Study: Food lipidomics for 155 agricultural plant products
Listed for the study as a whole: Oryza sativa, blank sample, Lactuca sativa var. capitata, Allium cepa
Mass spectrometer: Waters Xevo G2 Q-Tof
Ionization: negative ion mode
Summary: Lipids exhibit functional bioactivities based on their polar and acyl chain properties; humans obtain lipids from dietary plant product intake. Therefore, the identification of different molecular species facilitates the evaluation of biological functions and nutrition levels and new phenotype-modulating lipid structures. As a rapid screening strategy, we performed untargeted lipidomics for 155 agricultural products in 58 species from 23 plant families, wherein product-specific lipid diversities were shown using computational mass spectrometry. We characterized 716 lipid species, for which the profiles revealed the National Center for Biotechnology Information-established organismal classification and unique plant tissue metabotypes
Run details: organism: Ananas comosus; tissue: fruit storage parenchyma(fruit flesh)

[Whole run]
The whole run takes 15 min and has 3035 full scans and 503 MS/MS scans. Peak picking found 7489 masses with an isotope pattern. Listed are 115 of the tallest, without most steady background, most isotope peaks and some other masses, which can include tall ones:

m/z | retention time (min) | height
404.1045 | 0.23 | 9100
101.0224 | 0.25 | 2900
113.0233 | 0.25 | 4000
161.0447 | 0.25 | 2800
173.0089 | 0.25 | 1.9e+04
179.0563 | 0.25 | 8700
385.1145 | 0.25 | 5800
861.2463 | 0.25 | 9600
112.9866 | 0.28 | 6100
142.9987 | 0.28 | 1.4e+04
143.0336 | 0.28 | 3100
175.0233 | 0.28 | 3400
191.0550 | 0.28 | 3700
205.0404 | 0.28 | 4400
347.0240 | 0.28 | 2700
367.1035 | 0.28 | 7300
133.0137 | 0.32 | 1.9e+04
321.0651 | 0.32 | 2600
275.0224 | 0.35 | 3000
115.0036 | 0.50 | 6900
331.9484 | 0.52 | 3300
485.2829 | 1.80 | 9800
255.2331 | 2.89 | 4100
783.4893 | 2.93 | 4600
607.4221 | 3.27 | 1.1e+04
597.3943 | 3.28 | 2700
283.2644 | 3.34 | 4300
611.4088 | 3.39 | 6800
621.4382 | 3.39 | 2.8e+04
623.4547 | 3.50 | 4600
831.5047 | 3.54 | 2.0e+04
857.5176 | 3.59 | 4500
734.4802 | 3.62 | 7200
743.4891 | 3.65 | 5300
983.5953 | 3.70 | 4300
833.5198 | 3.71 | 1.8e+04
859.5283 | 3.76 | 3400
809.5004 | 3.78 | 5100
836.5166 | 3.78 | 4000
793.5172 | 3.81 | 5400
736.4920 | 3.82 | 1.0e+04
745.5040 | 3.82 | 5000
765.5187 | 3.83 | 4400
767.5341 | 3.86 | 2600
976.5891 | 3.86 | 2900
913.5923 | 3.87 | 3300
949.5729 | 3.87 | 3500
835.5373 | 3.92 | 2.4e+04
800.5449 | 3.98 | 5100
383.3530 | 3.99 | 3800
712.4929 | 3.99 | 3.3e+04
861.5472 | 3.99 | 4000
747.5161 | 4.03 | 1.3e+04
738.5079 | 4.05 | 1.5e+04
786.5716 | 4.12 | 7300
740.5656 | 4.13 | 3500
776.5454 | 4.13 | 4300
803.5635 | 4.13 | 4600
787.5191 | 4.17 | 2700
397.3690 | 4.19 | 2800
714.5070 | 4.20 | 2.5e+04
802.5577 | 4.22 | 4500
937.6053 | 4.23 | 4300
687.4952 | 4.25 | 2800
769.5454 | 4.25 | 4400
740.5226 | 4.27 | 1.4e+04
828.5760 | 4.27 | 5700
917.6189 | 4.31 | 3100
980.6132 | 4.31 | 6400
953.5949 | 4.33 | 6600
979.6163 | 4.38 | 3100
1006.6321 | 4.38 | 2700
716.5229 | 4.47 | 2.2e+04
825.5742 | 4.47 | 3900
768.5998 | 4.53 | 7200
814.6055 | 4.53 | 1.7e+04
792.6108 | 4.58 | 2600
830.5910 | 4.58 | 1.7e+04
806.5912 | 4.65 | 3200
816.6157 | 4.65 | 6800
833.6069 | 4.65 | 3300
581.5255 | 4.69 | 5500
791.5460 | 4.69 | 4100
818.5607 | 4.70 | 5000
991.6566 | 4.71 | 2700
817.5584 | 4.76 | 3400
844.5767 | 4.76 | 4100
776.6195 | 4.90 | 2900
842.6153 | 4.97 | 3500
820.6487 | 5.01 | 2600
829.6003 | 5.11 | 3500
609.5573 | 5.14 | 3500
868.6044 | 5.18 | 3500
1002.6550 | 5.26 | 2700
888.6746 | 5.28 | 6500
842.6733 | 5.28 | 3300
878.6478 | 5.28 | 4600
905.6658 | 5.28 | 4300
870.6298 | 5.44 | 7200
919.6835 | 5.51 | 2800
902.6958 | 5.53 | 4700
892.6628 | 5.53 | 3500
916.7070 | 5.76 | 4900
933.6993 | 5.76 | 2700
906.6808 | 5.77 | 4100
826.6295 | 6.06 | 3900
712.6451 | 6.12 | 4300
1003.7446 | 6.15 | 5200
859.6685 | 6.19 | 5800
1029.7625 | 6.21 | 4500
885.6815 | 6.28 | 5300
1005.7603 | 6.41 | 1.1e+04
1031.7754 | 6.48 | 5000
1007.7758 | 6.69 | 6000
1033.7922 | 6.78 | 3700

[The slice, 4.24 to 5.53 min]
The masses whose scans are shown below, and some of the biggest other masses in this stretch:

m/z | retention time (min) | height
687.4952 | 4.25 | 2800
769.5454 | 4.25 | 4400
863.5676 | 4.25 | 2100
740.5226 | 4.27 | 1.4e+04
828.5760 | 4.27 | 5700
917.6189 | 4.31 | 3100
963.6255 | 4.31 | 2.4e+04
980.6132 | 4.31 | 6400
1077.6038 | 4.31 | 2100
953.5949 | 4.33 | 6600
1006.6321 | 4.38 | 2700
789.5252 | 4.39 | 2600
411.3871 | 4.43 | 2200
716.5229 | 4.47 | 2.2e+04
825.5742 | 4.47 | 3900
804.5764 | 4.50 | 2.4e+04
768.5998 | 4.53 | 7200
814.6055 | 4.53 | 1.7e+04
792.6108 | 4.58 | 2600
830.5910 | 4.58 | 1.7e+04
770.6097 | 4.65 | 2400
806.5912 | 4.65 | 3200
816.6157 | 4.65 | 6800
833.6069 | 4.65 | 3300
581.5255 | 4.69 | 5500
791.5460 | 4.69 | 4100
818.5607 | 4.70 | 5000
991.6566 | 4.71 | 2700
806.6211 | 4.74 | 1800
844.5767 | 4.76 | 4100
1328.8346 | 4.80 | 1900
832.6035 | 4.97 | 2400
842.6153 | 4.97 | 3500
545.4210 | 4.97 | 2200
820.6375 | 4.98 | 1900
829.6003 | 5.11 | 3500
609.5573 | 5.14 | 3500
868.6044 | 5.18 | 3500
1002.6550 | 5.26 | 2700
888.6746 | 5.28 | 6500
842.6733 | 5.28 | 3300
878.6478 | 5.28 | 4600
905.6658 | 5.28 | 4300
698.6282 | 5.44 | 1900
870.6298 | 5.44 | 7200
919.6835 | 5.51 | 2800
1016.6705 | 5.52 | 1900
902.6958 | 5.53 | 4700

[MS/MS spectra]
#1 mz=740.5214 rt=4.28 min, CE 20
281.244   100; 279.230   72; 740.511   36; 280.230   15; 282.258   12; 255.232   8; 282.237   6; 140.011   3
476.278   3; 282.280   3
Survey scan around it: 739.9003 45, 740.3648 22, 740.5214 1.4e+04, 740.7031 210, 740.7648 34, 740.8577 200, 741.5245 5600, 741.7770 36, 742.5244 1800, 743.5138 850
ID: Composition C41H75NO8P-; not identified further.

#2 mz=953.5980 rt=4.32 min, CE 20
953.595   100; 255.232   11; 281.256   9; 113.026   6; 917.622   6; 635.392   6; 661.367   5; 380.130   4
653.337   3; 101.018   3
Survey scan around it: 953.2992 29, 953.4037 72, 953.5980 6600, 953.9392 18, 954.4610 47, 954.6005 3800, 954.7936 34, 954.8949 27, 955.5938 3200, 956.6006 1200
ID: Losses from the precursor: HCl to 917.622. Fragments with one fitting formula: 113.026 C5H5O3-. No confident formula. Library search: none.

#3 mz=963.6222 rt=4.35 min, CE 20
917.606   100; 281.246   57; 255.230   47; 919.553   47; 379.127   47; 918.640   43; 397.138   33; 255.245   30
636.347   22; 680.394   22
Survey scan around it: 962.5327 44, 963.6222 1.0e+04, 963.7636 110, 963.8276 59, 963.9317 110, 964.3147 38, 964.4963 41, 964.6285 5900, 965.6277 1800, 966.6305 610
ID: Tentative composition C50H92O15P-. Confidence 0.56.
Peak formulas, by exact mass: 255.230: C16H31O2-; 281.246: C18H33O2-; 917.606: C49H90O13P- (CH2O2 lost); 919.553: C47H84O15P- (C3H8 lost)

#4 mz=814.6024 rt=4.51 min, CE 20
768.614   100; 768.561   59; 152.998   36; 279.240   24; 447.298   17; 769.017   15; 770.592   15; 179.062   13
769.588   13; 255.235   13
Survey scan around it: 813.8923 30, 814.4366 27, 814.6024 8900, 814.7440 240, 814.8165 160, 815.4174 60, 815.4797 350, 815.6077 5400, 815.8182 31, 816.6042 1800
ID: Composition C45H84NO11-; not identified further. A better scan would help confirm this.

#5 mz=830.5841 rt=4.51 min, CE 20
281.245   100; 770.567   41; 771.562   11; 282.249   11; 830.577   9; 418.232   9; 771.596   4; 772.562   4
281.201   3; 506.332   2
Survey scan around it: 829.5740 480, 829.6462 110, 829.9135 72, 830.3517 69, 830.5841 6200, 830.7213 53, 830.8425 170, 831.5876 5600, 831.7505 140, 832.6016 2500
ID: C45H85NO10P-; most likely C44H84NO8P as [M+HCOO]-. No structure assigned. Some main peaks are unassigned, so the spectrum may be mixed.

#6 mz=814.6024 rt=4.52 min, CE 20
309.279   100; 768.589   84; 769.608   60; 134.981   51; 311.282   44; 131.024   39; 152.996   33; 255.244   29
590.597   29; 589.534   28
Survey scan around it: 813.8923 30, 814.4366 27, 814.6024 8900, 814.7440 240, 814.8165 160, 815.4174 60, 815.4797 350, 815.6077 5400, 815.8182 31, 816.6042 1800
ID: Composition C45H84NO11-; not identified further. Confidence 0.97. Class: Sphingolipids. A better scan would help confirm this.
Peak formulas, by exact mass: 309.279: C20H37O2-; 589.534: C42H69O-

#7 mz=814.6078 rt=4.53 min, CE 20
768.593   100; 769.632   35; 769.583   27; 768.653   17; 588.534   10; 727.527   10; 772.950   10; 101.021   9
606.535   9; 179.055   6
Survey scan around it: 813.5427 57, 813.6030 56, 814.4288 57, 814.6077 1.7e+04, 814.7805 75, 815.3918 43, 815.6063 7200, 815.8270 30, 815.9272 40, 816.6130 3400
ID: Tentative composition C45H84NO11-. Confidence 0.76. Class: Sphingolipids.
Peak formulas, by exact mass: 179.055: C6H11O6-; 588.534: C38H70NO3-; 606.535: C34H72NO7-; 768.593: C44H82NO9- (CH2O2 lost); 769.583: C44H81O10- (CH3NO lost)

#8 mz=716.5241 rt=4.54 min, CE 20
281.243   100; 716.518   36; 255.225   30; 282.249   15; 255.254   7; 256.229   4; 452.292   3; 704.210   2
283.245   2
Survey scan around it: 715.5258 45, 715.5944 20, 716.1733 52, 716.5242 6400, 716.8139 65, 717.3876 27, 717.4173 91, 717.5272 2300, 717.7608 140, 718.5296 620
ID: C39H75NO8P-; most likely C39H76NO8P as [M-H]-. No structure assigned. Confidence 0.91. Class: Glycerophospholipids.

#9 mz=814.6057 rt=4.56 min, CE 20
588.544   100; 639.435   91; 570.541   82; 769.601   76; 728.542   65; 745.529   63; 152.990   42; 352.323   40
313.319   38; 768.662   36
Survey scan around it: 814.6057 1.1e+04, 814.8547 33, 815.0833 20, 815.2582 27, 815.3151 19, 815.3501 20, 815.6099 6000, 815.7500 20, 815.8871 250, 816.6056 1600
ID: Composition C45H84NO11-; not identified further. A better scan would help confirm this. Confidence 0.97.
Peak formulas, by exact mass: 352.323: C22H42NO2-; 570.541: C35H72NO4-; 728.542: C44H74NO7-

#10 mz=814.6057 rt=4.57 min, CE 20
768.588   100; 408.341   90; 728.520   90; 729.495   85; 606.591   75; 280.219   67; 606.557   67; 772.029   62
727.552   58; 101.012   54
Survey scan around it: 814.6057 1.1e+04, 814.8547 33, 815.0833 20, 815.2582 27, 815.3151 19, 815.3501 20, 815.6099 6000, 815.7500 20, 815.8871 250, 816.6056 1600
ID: Tentative composition C45H84NO11-. A better scan would help confirm this. Confidence 0.75.
Peak formulas, by exact mass: 606.557: C42H72NO-

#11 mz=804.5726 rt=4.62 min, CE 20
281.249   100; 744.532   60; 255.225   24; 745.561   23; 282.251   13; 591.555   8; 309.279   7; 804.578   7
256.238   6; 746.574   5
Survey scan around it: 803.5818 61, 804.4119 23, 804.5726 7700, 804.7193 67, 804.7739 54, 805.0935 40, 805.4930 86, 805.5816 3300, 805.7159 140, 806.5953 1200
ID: Elutes with scan 4, and the two masses fit one molecule, C44H83NO9, as [M+HCOO]- there and [M+Cl]- here. Without that clue: C43H83NO10P-; most likely C42H82NO8P as [M+HCOO]-. No structure assigned. Confidence 0.82.
Peak formulas, by exact mass: 281.249: C18H33O2-; 309.279: C20H37O2-; 804.578: C43H83NO10P- (precursor)

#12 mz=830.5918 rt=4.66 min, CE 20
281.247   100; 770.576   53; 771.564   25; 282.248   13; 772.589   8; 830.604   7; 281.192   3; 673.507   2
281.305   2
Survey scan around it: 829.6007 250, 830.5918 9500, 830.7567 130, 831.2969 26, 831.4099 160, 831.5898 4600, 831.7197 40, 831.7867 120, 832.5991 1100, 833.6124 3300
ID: [M+HCOO]- of PC 18:1_18:1, C44H84NO8P (rule-based lipid annotation). Double-bond positions are not determined.
Peak formulas, by exact mass: 281.247: C18H33O2-

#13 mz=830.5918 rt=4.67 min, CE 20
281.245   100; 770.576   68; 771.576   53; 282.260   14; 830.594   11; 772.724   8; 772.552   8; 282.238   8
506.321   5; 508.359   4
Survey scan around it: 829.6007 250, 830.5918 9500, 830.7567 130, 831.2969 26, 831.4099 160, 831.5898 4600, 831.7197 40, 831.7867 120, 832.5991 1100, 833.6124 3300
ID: PC 18:1_18:1, C44H84NO8P, [M+HCOO]-; phosphatidylcholine by its class-specific fragments. Chain lengths come from the fragments; sn-positions and double-bond positions are open.
Peak formulas, by exact mass: 506.321: C25H49NO7P-; 772.552: C42H79NO9P- (C3H6O lost); 830.594: C45H85NO10P- (precursor)

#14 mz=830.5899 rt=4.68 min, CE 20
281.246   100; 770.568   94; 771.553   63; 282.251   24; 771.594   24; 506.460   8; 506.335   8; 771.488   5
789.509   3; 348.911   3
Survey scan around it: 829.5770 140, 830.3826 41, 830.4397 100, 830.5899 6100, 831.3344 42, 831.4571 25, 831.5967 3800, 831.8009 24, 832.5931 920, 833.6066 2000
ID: [M+HCOO]- of PC 18:1_18:1, C44H84NO8P (rule-based lipid annotation).
Peak formulas, by exact mass: 281.246: C18H33O2-; 506.460: C32H60NO3-; 770.568: C43H81NO8P- (C2H4O2 lost); 771.553: C43H80O9P- (C2H5NO lost)

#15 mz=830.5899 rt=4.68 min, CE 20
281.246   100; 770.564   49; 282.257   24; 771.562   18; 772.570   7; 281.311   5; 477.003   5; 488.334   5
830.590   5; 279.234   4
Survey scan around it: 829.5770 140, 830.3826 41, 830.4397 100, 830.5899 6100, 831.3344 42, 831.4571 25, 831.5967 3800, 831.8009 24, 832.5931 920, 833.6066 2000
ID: Level 3: PC 18:1_18:1 | C44H84NO8P | [M+HCOO]-. Double-bond positions are not determined.
Peak formulas, by exact mass: 281.246: C18H33O2-; 488.334: C22H51NO8P-; 770.564: C43H81NO8P- (C2H4O2 lost); 771.562: C43H80O9P- (C2H5NO lost); 830.590: C45H85NO10P- (precursor)

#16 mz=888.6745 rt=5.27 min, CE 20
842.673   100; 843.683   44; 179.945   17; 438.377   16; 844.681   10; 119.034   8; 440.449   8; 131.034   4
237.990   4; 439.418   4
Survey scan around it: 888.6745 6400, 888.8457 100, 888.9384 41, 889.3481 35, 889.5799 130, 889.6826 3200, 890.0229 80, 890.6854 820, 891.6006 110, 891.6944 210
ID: Tentative composition C49H94NO12-. Confidence 0.78.
Peak formulas, by exact mass: 119.034: C4H7O4-; 131.034: C5H7O4-; 438.377: C30H48NO-; 439.418: C28H55O3-; 440.449: C28H58NO2-; 842.673: C48H92NO10- (CH2O2 lost); 844.681: C48H94NO10- (CO2 lost)

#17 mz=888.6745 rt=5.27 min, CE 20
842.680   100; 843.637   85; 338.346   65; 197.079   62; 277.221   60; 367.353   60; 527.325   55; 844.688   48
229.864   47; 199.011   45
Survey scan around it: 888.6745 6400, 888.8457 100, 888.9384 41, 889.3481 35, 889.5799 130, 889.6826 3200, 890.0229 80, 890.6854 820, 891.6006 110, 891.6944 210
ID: Composition C49H94NO12-; not identified further. Confidence 0.98. Class: Sphingolipids. A better scan would help confirm this.
Peak formulas, by exact mass: 338.346: C22H44NO-; 842.680: C48H92NO10- (CH2O2 lost); 844.688: C48H94NO10- (CO2 lost)

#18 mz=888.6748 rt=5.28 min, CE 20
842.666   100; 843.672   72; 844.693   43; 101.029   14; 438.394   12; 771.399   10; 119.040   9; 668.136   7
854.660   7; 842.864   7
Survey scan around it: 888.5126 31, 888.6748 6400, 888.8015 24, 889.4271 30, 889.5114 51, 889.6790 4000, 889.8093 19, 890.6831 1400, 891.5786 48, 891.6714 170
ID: Composition C49H94NO12-; not identified further. Confidence 1.00.
Peak formulas, by exact mass: 438.394: C27H52NO3-; 842.666: C48H92NO10- (CH2O2 lost); 844.693: C48H94NO10- (CO2 lost)

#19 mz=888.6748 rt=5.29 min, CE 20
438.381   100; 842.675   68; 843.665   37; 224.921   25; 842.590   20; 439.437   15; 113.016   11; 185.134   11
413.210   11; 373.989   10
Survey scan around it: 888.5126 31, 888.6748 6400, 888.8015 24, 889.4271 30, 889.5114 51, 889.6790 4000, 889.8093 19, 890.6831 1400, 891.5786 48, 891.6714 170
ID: Composition C49H94NO12-; not identified further. A better scan would help confirm this.

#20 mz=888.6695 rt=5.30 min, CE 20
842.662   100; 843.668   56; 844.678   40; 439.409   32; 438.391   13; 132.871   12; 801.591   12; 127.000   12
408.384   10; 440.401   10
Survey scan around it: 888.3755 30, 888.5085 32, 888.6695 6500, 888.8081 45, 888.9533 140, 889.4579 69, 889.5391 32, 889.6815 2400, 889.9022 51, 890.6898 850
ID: Composition C49H94NO12-; not identified further. A better scan would help confirm this.

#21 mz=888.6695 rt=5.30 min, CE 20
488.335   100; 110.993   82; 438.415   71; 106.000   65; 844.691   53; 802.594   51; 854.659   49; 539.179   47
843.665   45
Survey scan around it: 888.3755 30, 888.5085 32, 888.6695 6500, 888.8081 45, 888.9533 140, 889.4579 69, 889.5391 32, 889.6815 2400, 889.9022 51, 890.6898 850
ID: Tentative composition C49H94NO12-. A better scan would help confirm this. Confidence 0.74.
Peak formulas, by exact mass: 438.415: C31H52N-; 843.665: C48H91O11- (CH3NO lost); 844.691: C48H94NO10- (CO2 lost)

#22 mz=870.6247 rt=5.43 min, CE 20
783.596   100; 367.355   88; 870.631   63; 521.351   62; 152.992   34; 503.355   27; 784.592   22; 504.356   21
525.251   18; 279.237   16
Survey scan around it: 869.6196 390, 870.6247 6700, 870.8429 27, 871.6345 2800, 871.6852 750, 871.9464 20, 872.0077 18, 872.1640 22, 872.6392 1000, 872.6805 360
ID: Composition C48H89NO10P-; not identified further. A better scan would help confirm this.

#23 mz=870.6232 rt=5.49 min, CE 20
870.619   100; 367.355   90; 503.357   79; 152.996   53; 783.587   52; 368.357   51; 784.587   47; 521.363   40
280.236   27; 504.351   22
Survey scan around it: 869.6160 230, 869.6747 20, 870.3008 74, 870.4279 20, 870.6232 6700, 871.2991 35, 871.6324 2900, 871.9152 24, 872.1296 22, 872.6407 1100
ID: C48H89NO10P-; most likely C48H90NO10P as [M-H]-. No structure assigned. Confidence 0.95. Class: Glycerophospholipids.
Peak formulas, by exact mass: 152.996: C3H6O5P-; 367.355: C24H47O2-; 521.363: C27H54O7P-; 870.619: C48H89NO10P- (precursor)

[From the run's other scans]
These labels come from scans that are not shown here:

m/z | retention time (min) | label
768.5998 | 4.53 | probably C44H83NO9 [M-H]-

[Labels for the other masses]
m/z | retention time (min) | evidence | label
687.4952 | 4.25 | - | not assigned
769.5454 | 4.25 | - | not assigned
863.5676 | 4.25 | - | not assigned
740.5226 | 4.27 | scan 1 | probably C41H75NO8P-
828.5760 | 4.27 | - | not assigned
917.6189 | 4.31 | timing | probably [M-H]- of the molecule that gives 963.6255 (tentatively C49H91O13P)
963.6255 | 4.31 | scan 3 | tentatively C50H92O15P-, which with 917.6189, 953.5949 and 980.6132 fits [M+HCOO]- of C49H91O13P
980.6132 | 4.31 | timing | probably [M+NO3]- of the molecule that gives 963.6255 (tentatively C49H91O13P)
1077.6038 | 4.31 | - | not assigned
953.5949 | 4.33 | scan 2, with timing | probably [M+Cl]- of the molecule that gives 963.6255 (tentatively C49H91O13P)
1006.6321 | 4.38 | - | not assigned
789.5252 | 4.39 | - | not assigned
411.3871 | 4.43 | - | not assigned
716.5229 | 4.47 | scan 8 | probably C39H76NO8P [M-H]-
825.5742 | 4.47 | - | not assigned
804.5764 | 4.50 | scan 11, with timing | probably C42H82NO8P [M+HCOO]-, though it may just be [M+Cl]- of the molecule that gives 768.5998 (C44H83NO9)
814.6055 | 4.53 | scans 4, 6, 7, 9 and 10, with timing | probably [M+HCOO]- of the molecule that gives 768.5998 (C44H83NO9)
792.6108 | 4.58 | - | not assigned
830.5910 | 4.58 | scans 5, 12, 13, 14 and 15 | PC 18:1_18:1, C44H84NO8P [M+HCOO]-
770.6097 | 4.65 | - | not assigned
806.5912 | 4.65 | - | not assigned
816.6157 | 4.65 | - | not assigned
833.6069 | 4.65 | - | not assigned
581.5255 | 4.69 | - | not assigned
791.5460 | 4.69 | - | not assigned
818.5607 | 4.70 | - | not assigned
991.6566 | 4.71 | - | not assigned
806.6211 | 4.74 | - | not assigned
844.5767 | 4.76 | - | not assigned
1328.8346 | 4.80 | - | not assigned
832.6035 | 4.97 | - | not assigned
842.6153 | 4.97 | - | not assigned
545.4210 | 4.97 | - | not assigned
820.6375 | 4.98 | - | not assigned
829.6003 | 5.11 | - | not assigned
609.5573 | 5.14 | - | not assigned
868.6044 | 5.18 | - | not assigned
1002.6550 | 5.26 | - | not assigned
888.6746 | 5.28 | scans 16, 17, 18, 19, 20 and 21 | tentatively C49H94NO12-, which with 842.6733, 878.6478 and 905.6658 fits [M+HCOO]- of C48H93NO10
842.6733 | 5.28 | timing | probably [M-H]- of the molecule that gives 888.6746 (tentatively C48H93NO10)
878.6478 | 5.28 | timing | probably [M+Cl]- of the molecule that gives 888.6746 (tentatively C48H93NO10)
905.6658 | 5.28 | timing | probably [M+NO3]- of the molecule that gives 888.6746 (tentatively C48H93NO10)
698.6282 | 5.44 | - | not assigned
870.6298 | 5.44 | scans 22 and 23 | probably C48H90NO10P [M-H]-
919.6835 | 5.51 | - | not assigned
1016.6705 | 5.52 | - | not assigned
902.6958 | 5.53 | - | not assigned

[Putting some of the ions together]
- At 4.31 min, 4 masses probably come from one molecule, C49H91O13P: 963.6255 [M+HCOO]-, 917.6189 [M-H]-, 953.5949 [M+Cl]- and 980.6132 [M+NO3]-.
- At 4.53 min, 2 masses probably come from one molecule, C44H83NO9: 768.5998 [M-H]- and 814.6055 [M+HCOO]-.
- At 5.28 min, 4 masses probably come from one molecule, C48H93NO10: 888.6746 [M+HCOO]-, 842.6733 [M-H]-, 878.6478 [M+Cl]- and 905.6658 [M+NO3]-.